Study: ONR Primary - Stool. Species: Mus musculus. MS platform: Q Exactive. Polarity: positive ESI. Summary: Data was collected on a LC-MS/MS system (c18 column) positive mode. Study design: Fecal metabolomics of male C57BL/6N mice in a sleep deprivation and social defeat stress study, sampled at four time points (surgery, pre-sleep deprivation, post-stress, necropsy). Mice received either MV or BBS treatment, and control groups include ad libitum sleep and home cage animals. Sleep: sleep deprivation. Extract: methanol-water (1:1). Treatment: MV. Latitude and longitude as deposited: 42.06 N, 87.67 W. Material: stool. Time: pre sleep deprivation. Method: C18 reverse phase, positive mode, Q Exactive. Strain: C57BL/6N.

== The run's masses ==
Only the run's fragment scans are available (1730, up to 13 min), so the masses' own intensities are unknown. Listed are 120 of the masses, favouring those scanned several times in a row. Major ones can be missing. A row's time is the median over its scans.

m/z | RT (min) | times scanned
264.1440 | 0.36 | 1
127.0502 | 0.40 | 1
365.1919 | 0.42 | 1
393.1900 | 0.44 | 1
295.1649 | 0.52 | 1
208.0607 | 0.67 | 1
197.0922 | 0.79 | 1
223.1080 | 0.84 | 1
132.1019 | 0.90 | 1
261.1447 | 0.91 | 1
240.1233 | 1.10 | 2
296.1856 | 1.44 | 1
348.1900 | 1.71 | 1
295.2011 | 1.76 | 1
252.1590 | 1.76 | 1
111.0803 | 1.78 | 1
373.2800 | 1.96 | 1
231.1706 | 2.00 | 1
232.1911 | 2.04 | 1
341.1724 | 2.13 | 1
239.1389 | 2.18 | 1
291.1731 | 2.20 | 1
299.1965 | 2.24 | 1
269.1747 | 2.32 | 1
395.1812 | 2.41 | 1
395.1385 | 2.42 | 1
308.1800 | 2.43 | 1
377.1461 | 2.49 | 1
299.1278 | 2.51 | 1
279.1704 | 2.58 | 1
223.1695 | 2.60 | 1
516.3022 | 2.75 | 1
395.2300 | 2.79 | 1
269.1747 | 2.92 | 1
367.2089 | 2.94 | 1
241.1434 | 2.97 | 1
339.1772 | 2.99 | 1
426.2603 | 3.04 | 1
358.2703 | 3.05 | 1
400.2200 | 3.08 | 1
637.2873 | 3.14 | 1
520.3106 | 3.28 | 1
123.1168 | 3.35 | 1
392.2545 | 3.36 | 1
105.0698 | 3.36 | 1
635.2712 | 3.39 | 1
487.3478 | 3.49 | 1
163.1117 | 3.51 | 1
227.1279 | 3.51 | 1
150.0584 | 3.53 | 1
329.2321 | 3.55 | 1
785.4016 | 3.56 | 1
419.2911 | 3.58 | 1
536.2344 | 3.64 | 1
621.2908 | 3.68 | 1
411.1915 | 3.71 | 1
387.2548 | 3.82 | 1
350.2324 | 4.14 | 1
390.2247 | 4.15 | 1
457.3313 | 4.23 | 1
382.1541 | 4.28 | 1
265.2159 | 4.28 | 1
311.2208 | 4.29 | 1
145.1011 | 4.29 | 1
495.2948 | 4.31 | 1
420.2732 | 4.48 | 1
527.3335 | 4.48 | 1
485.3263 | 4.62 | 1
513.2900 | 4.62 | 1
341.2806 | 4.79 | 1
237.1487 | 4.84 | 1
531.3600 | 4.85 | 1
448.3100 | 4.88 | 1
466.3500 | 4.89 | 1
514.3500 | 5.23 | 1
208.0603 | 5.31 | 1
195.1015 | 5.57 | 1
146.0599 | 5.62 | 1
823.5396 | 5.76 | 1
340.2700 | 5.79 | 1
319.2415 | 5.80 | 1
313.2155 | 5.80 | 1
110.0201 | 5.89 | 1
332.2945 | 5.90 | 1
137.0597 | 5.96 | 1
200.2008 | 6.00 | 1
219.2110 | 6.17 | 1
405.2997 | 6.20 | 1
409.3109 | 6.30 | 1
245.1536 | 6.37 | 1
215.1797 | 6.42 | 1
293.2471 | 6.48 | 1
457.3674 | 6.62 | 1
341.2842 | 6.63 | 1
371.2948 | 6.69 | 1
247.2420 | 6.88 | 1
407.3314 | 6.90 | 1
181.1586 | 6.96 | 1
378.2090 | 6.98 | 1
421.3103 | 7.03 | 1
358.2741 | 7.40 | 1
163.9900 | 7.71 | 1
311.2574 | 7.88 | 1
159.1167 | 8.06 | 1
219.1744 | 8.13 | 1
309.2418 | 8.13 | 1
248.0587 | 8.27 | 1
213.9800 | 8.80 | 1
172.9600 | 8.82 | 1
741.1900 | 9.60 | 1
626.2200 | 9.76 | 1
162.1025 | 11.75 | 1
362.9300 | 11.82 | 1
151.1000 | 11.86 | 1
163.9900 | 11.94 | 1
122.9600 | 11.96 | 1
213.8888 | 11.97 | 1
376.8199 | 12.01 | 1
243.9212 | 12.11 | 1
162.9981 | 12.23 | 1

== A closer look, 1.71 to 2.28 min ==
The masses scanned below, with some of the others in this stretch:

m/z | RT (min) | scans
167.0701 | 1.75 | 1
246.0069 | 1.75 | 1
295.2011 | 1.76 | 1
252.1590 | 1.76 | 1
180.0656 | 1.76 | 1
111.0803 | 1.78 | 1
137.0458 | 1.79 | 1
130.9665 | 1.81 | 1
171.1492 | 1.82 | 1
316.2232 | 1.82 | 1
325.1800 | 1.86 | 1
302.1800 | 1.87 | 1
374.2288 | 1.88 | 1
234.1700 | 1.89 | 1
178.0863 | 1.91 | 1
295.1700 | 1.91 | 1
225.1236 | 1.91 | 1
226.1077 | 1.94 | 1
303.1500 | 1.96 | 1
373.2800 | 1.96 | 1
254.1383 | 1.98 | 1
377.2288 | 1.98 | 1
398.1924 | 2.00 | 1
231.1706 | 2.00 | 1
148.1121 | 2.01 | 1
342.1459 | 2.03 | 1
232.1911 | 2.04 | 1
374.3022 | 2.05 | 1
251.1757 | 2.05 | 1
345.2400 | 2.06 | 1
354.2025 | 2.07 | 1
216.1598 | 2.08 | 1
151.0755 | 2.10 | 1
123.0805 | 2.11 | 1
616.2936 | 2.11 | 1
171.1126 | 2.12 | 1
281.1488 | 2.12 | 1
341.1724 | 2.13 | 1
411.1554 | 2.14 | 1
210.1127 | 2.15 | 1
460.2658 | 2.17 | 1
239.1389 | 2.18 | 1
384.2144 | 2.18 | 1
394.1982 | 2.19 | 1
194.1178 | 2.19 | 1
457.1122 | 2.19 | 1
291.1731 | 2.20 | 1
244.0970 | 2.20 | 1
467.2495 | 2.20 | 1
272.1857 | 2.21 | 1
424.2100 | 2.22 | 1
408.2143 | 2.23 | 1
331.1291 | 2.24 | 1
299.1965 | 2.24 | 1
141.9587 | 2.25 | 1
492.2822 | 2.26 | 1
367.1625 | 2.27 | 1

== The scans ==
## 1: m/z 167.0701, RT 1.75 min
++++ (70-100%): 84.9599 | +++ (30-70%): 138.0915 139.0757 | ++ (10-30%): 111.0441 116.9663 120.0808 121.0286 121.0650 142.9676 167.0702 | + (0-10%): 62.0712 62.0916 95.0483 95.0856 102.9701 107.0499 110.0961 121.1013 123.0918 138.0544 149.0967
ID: Precursor loses CO to 139.0757, CH2O2 to 121.0650, C2H6O to 121.0286. Fragments with one fitting formula: 121.0650 C8H9O+, 111.0441 C6H7O2+, 107.0499 C7H7O+, 95.0856 C7H11+. Formula: undetermined. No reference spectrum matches.

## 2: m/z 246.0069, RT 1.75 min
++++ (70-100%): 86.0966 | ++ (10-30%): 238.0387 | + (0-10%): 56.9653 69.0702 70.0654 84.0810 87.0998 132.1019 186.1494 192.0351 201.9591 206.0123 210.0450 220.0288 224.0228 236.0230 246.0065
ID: Formula: undetermined. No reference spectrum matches.

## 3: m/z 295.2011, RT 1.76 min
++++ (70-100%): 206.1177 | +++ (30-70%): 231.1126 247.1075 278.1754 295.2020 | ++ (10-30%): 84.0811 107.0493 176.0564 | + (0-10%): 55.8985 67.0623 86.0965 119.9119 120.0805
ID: Ion formula C16H27N2O3+; adduct and structure open. This scan alone may not settle the call.
Peak assignments:
- 84.0811 C5H10N+
- 86.0965 C5H12N+
- 107.0493 C7H7O+
- 120.0805 C8H10N+
- 206.1177 C12H16NO2+ (C4H11NO lost)
- 278.1754 C16H24NO3+ (NH3 lost)
- 295.2020 C16H27N2O3+ (precursor)

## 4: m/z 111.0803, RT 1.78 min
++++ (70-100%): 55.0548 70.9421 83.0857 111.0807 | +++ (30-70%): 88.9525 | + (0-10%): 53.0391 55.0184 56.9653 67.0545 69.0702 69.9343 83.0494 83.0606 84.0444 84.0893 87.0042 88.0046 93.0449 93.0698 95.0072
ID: Ion formula C7H11O+; adduct and structure open.
Peak assignments:
- 53.0391 C4H5+ (C3H6O lost)
- 55.0184 C3H3O+ (C4H8 lost)
- 55.0548 C4H7+ (C3H4O lost)
- 67.0545 C5H7+ (C2H4O lost)
- 69.0702 C5H9+ (C2H2O lost)
- 83.0494 C5H7O+ (C2H4 lost)
- 83.0857 C6H11+ (CO lost)
- 93.0698 C7H9+ (H2O lost)
- 111.0807 C7H11O+ (precursor)

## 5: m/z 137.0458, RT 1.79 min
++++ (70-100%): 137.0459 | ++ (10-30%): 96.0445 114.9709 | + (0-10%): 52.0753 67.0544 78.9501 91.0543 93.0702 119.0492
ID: Ion formula C5H5N4O+; adduct and structure open. This scan alone may not settle the call.

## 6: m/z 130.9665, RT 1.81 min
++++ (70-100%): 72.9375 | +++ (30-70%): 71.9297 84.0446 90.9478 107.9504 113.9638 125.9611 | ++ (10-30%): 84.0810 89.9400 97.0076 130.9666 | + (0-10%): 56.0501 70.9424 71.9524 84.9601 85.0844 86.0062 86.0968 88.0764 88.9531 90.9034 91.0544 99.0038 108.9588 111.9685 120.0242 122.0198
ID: Reads as inorganic or metal-containing ion.

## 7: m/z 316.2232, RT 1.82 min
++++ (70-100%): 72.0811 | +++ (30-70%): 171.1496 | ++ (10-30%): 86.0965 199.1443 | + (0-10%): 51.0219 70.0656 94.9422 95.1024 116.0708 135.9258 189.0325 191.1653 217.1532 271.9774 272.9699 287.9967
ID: [M+H]+ of C15H29N3O4; a weak lead is CC(C)C(N)C(=O)NC(C(=O)NC(C(=O)O)C(C)C)C(C)C or something close to it.
Peak assignments:
- 70.0656 C4H8N+
- 72.0811 C4H10N+
- 86.0965 C5H12N+
- 116.0708 C5H10NO2+
- 171.1496 C9H19N2O+
- 199.1443 C10H19N2O2+

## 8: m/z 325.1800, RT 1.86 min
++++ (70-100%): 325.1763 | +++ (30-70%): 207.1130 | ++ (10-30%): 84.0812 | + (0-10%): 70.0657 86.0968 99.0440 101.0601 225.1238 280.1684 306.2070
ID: Fragments with one fitting formula: 101.0601 C5H9O2+, 99.0440 C5H7O2+, 86.0968 C5H12N+, 84.0812 C5H10N+, 70.0657 C4H8N+. Formula: undetermined. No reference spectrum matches.

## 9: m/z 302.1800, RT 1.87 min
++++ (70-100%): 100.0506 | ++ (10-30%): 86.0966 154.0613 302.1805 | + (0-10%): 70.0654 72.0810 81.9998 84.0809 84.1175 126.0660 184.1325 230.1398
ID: Fragments with one fitting formula: 100.0506 C3H6N3O+, 86.0966 C5H12N+. Formula: undetermined. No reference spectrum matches.

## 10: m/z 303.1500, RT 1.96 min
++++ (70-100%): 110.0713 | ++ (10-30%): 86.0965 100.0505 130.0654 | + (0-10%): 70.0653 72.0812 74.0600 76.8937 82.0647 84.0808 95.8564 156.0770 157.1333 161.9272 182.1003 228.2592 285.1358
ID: Fragments with one fitting formula: 130.0654 C9H8N+, 110.0713 C5H8N3+, 100.0505 C3H6N3O+, 86.0965 C5H12N+, 84.0808 C5H10N+, 70.0653 C4H8N+. Formula: undetermined. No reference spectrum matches.

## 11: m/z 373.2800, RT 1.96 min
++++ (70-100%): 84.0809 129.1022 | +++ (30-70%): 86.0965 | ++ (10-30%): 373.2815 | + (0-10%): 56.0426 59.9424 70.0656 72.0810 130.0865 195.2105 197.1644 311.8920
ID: [M+H]+ of C18H36N4O4; a weak lead is Leu-Lys-Leu, CC(C)CC(N)C(=O)NC(CCCCN)C(=O)NC(CC(C)C)C(=O)O or something close to it. Class: Polypeptides.
Peak assignments:
- 70.0656 C4H8N+
- 72.0810 C4H10N+
- 84.0809 C5H10N+
- 86.0965 C5H12N+
- 129.1022 C6H13N2O+
- 130.0865 C6H12NO2+
- 195.2105 C14H27+
- 197.1644 C11H21N2O+
- 373.2815 C18H37N4O4+ (precursor)

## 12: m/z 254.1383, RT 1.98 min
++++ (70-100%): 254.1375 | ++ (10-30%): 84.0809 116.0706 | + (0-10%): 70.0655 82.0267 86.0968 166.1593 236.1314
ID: Ion C13H20NO4+, likely [M+H]+ of C13H19NO4; structure open. This scan alone may not settle the call.
Peak assignments:
- 70.0655 C4H8N+
- 84.0809 C5H10N+
- 86.0968 C5H12N+
- 116.0706 C5H10NO2+
- 166.1593 C11H20N+ (C2O4 lost)
- 254.1375 C13H20NO4+ (precursor)

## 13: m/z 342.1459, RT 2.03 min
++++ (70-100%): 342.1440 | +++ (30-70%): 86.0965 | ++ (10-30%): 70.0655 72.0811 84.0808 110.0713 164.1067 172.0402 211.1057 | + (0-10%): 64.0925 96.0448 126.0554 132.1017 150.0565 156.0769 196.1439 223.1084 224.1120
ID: Fragments with one fitting formula: 156.0769 C6H10N3O2+, 126.0554 C6H8NO2+, 110.0713 C5H8N3+, 96.0448 C5H6NO+, 86.0965 C5H12N+, 84.0808 C5H10N+, 72.0811 C4H10N+, 70.0655 C4H8N+. Formula: undetermined. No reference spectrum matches.

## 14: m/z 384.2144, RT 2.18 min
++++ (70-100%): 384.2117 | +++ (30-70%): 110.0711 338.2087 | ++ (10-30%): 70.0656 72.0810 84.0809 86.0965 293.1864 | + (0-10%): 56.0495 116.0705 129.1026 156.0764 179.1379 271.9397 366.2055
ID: Ion C18H30N3O6+, likely [M+H]+ of C18H29N3O6; structure open.
Peak assignments:
- 56.0495 C3H6N+
- 70.0656 C4H8N+
- 72.0810 C4H10N+
- 84.0809 C5H10N+
- 86.0965 C5H12N+
- 110.0711 C5H8N3+
- 116.0705 C5H10NO2+
- 129.1026 C6H13N2O+
- 156.0764 C6H10N3O2+
- 293.1864 C16H25N2O3+ (C2H5NO3 lost)
- 338.2087 C17H28N3O4+ (CH2O2 lost)
- 384.2117 C18H30N3O6+ (precursor)
Possible structures for C18H29N3O6 [M+H]+ (probability):
- CCCNC(=O)C1OC1C(=O)NC(C(=O)N1CCCC1C(=O)O)C(C)CC, p=0.15
- not listed, p=0.85

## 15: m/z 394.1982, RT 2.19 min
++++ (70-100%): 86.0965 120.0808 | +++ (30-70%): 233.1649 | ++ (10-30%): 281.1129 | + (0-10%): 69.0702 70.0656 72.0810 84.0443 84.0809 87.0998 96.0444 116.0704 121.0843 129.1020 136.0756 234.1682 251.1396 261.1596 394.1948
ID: [M+H]+ of C19H27N3O6; a weak lead is Ile-Phe-Asp, CCC(C)C(N)C(=O)NC(Cc1ccccc1)C(=O)NC(CC(=O)O)C(=O)O or something close to it.
Peak assignments:
- 70.0656 C4H8N+
- 84.0809 C5H10N+
- 86.0965 C5H12N+
- 116.0704 C5H10NO2+
- 120.0808 C8H10N+
- 233.1649 C14H21N2O+
- 251.1396 C13H19N2O3+
- 261.1596 C15H21N2O2+
- 281.1129 C13H17N2O5+
- 394.1948 C19H28N3O6+ (precursor)

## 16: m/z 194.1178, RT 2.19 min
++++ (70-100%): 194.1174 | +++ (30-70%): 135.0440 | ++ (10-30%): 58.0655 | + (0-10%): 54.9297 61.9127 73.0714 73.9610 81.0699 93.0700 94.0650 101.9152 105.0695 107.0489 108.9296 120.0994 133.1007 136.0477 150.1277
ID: [M]+ of C11H16NO2; a weak lead is (4-carboxyphenyl)methyl-trimethylazanium, C[N+](C)(C)Cc1ccc(C(=O)O)cc1 or something close to it.
Peak assignments:
- 58.0655 C3H8N+
- 107.0489 C7H7O+ (C4H9NO lost)
- 133.1007 C10H13+ (CH3NO2 lost)
- 135.0440 C8H7O2+ (C3H9N lost)
- 150.1277 C10H16N+ (CO2 lost)
- 194.1174 C11H16NO2+ (precursor)
Possible structures for C11H16NO2 [M]+ (probability):
- (4-carboxyphenyl)methyl-trimethylazanium, C[N+](C)(C)Cc1ccc(C(=O)O)cc1, p=0.49
- (3-carboxyphenyl)methyl-trimethylazanium, C[N+](C)(C)Cc1cccc(C(=O)O)c1, p=0.06
- not listed, p=0.45

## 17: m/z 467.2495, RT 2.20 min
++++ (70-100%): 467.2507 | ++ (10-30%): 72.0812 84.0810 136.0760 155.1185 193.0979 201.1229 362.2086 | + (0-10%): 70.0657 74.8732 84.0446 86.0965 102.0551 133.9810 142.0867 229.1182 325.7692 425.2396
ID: Ion C22H35N4O7+, likely [M+H]+ of C22H34N4O7; structure open. This scan alone may not settle the call.
Peak assignments:
- 70.0657 C4H8N+
- 72.0812 C4H10N+
- 84.0446 C4H6NO+
- 84.0810 C5H10N+
- 86.0965 C5H12N+
- 102.0551 C4H8NO2+
- 136.0760 C8H10NO+
- 142.0867 C7H12NO2+
- 155.1185 C8H15N2O+
- 193.0979 C10H13N2O2+
- 201.1229 C9H17N2O3+
- 229.1182 C10H17N2O4+
- 362.2086 C19H28N3O4+
- 425.2396 C20H33N4O6+ (C2H2O lost)
- 467.2507 C22H35N4O7+ (precursor)

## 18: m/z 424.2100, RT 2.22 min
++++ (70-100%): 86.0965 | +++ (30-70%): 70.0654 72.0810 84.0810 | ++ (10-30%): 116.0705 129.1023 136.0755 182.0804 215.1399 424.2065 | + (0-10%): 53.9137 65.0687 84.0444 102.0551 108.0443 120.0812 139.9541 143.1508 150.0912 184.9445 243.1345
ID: [M+H]+ of C20H29N3O7; a weak lead is Ile-Glu-Tyr, CCC(C)C(N)C(=O)NC(CCC(=O)O)C(=O)NC(Cc1ccc(O)cc1)C(=O)O or something close to it.
Peak assignments:
- 70.0654 C4H8N+
- 72.0810 C4H10N+
- 84.0444 C4H6NO+
- 84.0810 C5H10N+
- 86.0965 C5H12N+
- 102.0551 C4H8NO2+
- 108.0443 C6H6NO+
- 116.0705 C5H10NO2+
- 120.0812 C8H10N+
- 129.1023 C6H13N2O+
- 136.0755 C8H10NO+
- 150.0912 C9H12NO+
- 182.0804 C9H12NO3+
- 215.1399 C10H19N2O3+
- 243.1345 C11H19N2O4+
- 424.2065 C20H30N3O7+ (precursor)
Possible structures for C20H29N3O7 [M+H]+ (probability):
- Leu-Glu-Tyr, CC(C)CC(N)C(=O)NC(CCC(=O)O)C(=O)NC(Cc1ccc(O)cc1)C(=O)O, p=0.06
- Ile-Glu-Tyr, CCC(C)C(N)C(=O)NC(CCC(=O)O)C(=O)NC(Cc1ccc(O)cc1)C(=O)O, p=0.06
- not listed, p=0.88

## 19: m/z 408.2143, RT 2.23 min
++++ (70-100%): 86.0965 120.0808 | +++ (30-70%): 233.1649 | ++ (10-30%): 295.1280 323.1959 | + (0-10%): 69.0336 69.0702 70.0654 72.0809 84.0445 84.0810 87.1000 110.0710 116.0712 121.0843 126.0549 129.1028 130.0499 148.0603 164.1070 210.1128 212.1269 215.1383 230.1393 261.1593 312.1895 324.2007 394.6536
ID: [M+H]+ of C20H29N3O6; a weak lead is Leu-Phe-Glu, CC(C)CC(N)C(=O)NC(Cc1ccccc1)C(=O)NC(CCC(=O)O)C(=O)O or something close to it.
Peak assignments:
- 70.0654 C4H8N+
- 84.0810 C5H10N+
- 86.0965 C5H12N+
- 120.0808 C8H10N+
- 129.1028 C6H13N2O+
- 148.0603 C5H10NO4+
- 164.1070 C10H14NO+
- 233.1649 C14H21N2O+
- 261.1593 C15H21N2O2+
- 295.1280 C14H19N2O5+
- 323.1959 C17H27N2O4+ (C3H3NO2 lost)

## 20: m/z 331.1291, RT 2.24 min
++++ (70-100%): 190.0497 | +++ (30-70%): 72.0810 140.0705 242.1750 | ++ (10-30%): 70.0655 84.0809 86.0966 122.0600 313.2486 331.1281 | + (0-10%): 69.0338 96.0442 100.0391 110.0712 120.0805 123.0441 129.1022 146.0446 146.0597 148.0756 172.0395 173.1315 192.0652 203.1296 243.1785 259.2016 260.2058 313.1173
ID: Fragments with one fitting formula: 122.0600 C7H8NO+, 86.0966 C5H12N+, 84.0809 C5H10N+, 72.0810 C4H10N+, 70.0655 C4H8N+. Formula: undetermined. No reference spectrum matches.

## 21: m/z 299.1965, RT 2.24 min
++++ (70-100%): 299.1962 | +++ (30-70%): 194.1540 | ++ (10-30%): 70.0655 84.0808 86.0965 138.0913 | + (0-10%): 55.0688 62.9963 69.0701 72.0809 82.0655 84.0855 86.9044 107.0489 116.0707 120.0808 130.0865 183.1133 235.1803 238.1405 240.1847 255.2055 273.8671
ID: Ion formula probably C15H27N2O4+.
Peak assignments:
- 70.0655 C4H8N+
- 72.0809 C4H10N+
- 84.0808 C5H10N+
- 86.0965 C5H12N+
- 107.0489 C7H7O+
- 116.0707 C5H10NO2+
- 120.0808 C8H10N+
- 130.0865 C6H12NO2+
- 138.0913 C8H12NO+
- 183.1133 C9H15N2O2+
- 194.1540 C12H20NO+
- 235.1803 C14H23N2O+ (CH2O2 + H2O lost)
- 299.1962 C15H27N2O4+ (precursor)

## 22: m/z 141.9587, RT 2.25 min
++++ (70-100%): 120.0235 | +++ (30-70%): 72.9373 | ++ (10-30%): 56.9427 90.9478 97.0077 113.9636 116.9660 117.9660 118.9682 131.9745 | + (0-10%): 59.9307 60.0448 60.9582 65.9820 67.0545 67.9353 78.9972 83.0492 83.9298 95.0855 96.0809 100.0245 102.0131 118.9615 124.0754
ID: Reads as inorganic or metal-containing ion.

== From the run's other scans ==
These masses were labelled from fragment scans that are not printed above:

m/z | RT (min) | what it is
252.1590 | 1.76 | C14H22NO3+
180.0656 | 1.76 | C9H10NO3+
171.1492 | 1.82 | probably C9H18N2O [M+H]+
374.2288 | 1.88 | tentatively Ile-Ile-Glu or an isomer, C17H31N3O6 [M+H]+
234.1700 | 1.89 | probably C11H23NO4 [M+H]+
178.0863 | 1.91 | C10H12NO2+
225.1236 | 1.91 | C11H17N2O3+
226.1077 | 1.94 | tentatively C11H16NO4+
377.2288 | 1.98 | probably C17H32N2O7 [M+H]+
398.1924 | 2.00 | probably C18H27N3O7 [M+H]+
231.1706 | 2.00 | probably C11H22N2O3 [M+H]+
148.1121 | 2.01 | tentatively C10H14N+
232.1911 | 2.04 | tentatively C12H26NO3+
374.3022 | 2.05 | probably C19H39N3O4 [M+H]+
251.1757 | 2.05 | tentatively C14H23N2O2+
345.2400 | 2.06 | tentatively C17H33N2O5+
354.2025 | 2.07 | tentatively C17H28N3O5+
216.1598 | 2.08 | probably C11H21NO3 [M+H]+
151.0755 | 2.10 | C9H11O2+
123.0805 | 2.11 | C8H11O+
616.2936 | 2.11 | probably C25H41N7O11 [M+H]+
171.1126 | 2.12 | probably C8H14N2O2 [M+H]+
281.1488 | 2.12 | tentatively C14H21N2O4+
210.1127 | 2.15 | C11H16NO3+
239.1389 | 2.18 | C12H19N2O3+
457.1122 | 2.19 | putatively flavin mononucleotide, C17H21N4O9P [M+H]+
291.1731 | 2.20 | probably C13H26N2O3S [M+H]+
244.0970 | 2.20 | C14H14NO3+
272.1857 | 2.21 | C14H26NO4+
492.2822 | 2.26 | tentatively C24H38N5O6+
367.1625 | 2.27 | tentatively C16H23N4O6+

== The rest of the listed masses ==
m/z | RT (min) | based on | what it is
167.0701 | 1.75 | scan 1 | unlabelled
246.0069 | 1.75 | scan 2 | unlabelled
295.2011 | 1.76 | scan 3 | probably C16H27N2O3+
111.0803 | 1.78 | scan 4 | C7H11O+
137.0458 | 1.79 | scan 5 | probably C5H5N4O+
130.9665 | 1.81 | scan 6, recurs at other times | probably an inorganic or metal-containing ion (perhaps background, or a peak's tail)
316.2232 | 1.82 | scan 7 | tentatively CC(C)C(N)C(=O)NC(C(=O)NC(C(=O)O)C(C)C)C(C)C or an isomer, C15H29N3O4 [M+H]+
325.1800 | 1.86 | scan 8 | unlabelled
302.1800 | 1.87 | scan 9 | unlabelled
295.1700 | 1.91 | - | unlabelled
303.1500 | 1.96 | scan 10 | unlabelled
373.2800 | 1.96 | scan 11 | tentatively Leu-Lys-Leu or an isomer, C18H36N4O4 [M+H]+
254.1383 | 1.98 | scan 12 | probably C13H19NO4 [M+H]+
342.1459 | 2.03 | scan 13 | unlabelled
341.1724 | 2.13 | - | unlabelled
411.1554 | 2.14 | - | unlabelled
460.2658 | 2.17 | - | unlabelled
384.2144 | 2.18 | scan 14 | probably C18H29N3O6 [M+H]+
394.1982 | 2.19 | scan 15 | tentatively Ile-Phe-Asp or an isomer, C19H27N3O6 [M+H]+
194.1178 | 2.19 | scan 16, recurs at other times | tentatively (4-carboxyphenyl)methyl-trimethylazanium or an isomer, C11H16NO2 [M]+, usually a lab contaminant (perhaps background, or a peak's tail)
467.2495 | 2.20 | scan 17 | probably C22H34N4O7 [M+H]+
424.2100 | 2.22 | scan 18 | tentatively Ile-Glu-Tyr or an isomer, C20H29N3O7 [M+H]+
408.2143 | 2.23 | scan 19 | tentatively Leu-Phe-Glu or an isomer, C20H29N3O6 [M+H]+
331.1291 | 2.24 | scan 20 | unlabelled
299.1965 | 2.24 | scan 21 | tentatively C15H27N2O4+
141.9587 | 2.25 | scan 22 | probably an inorganic or metal-containing ion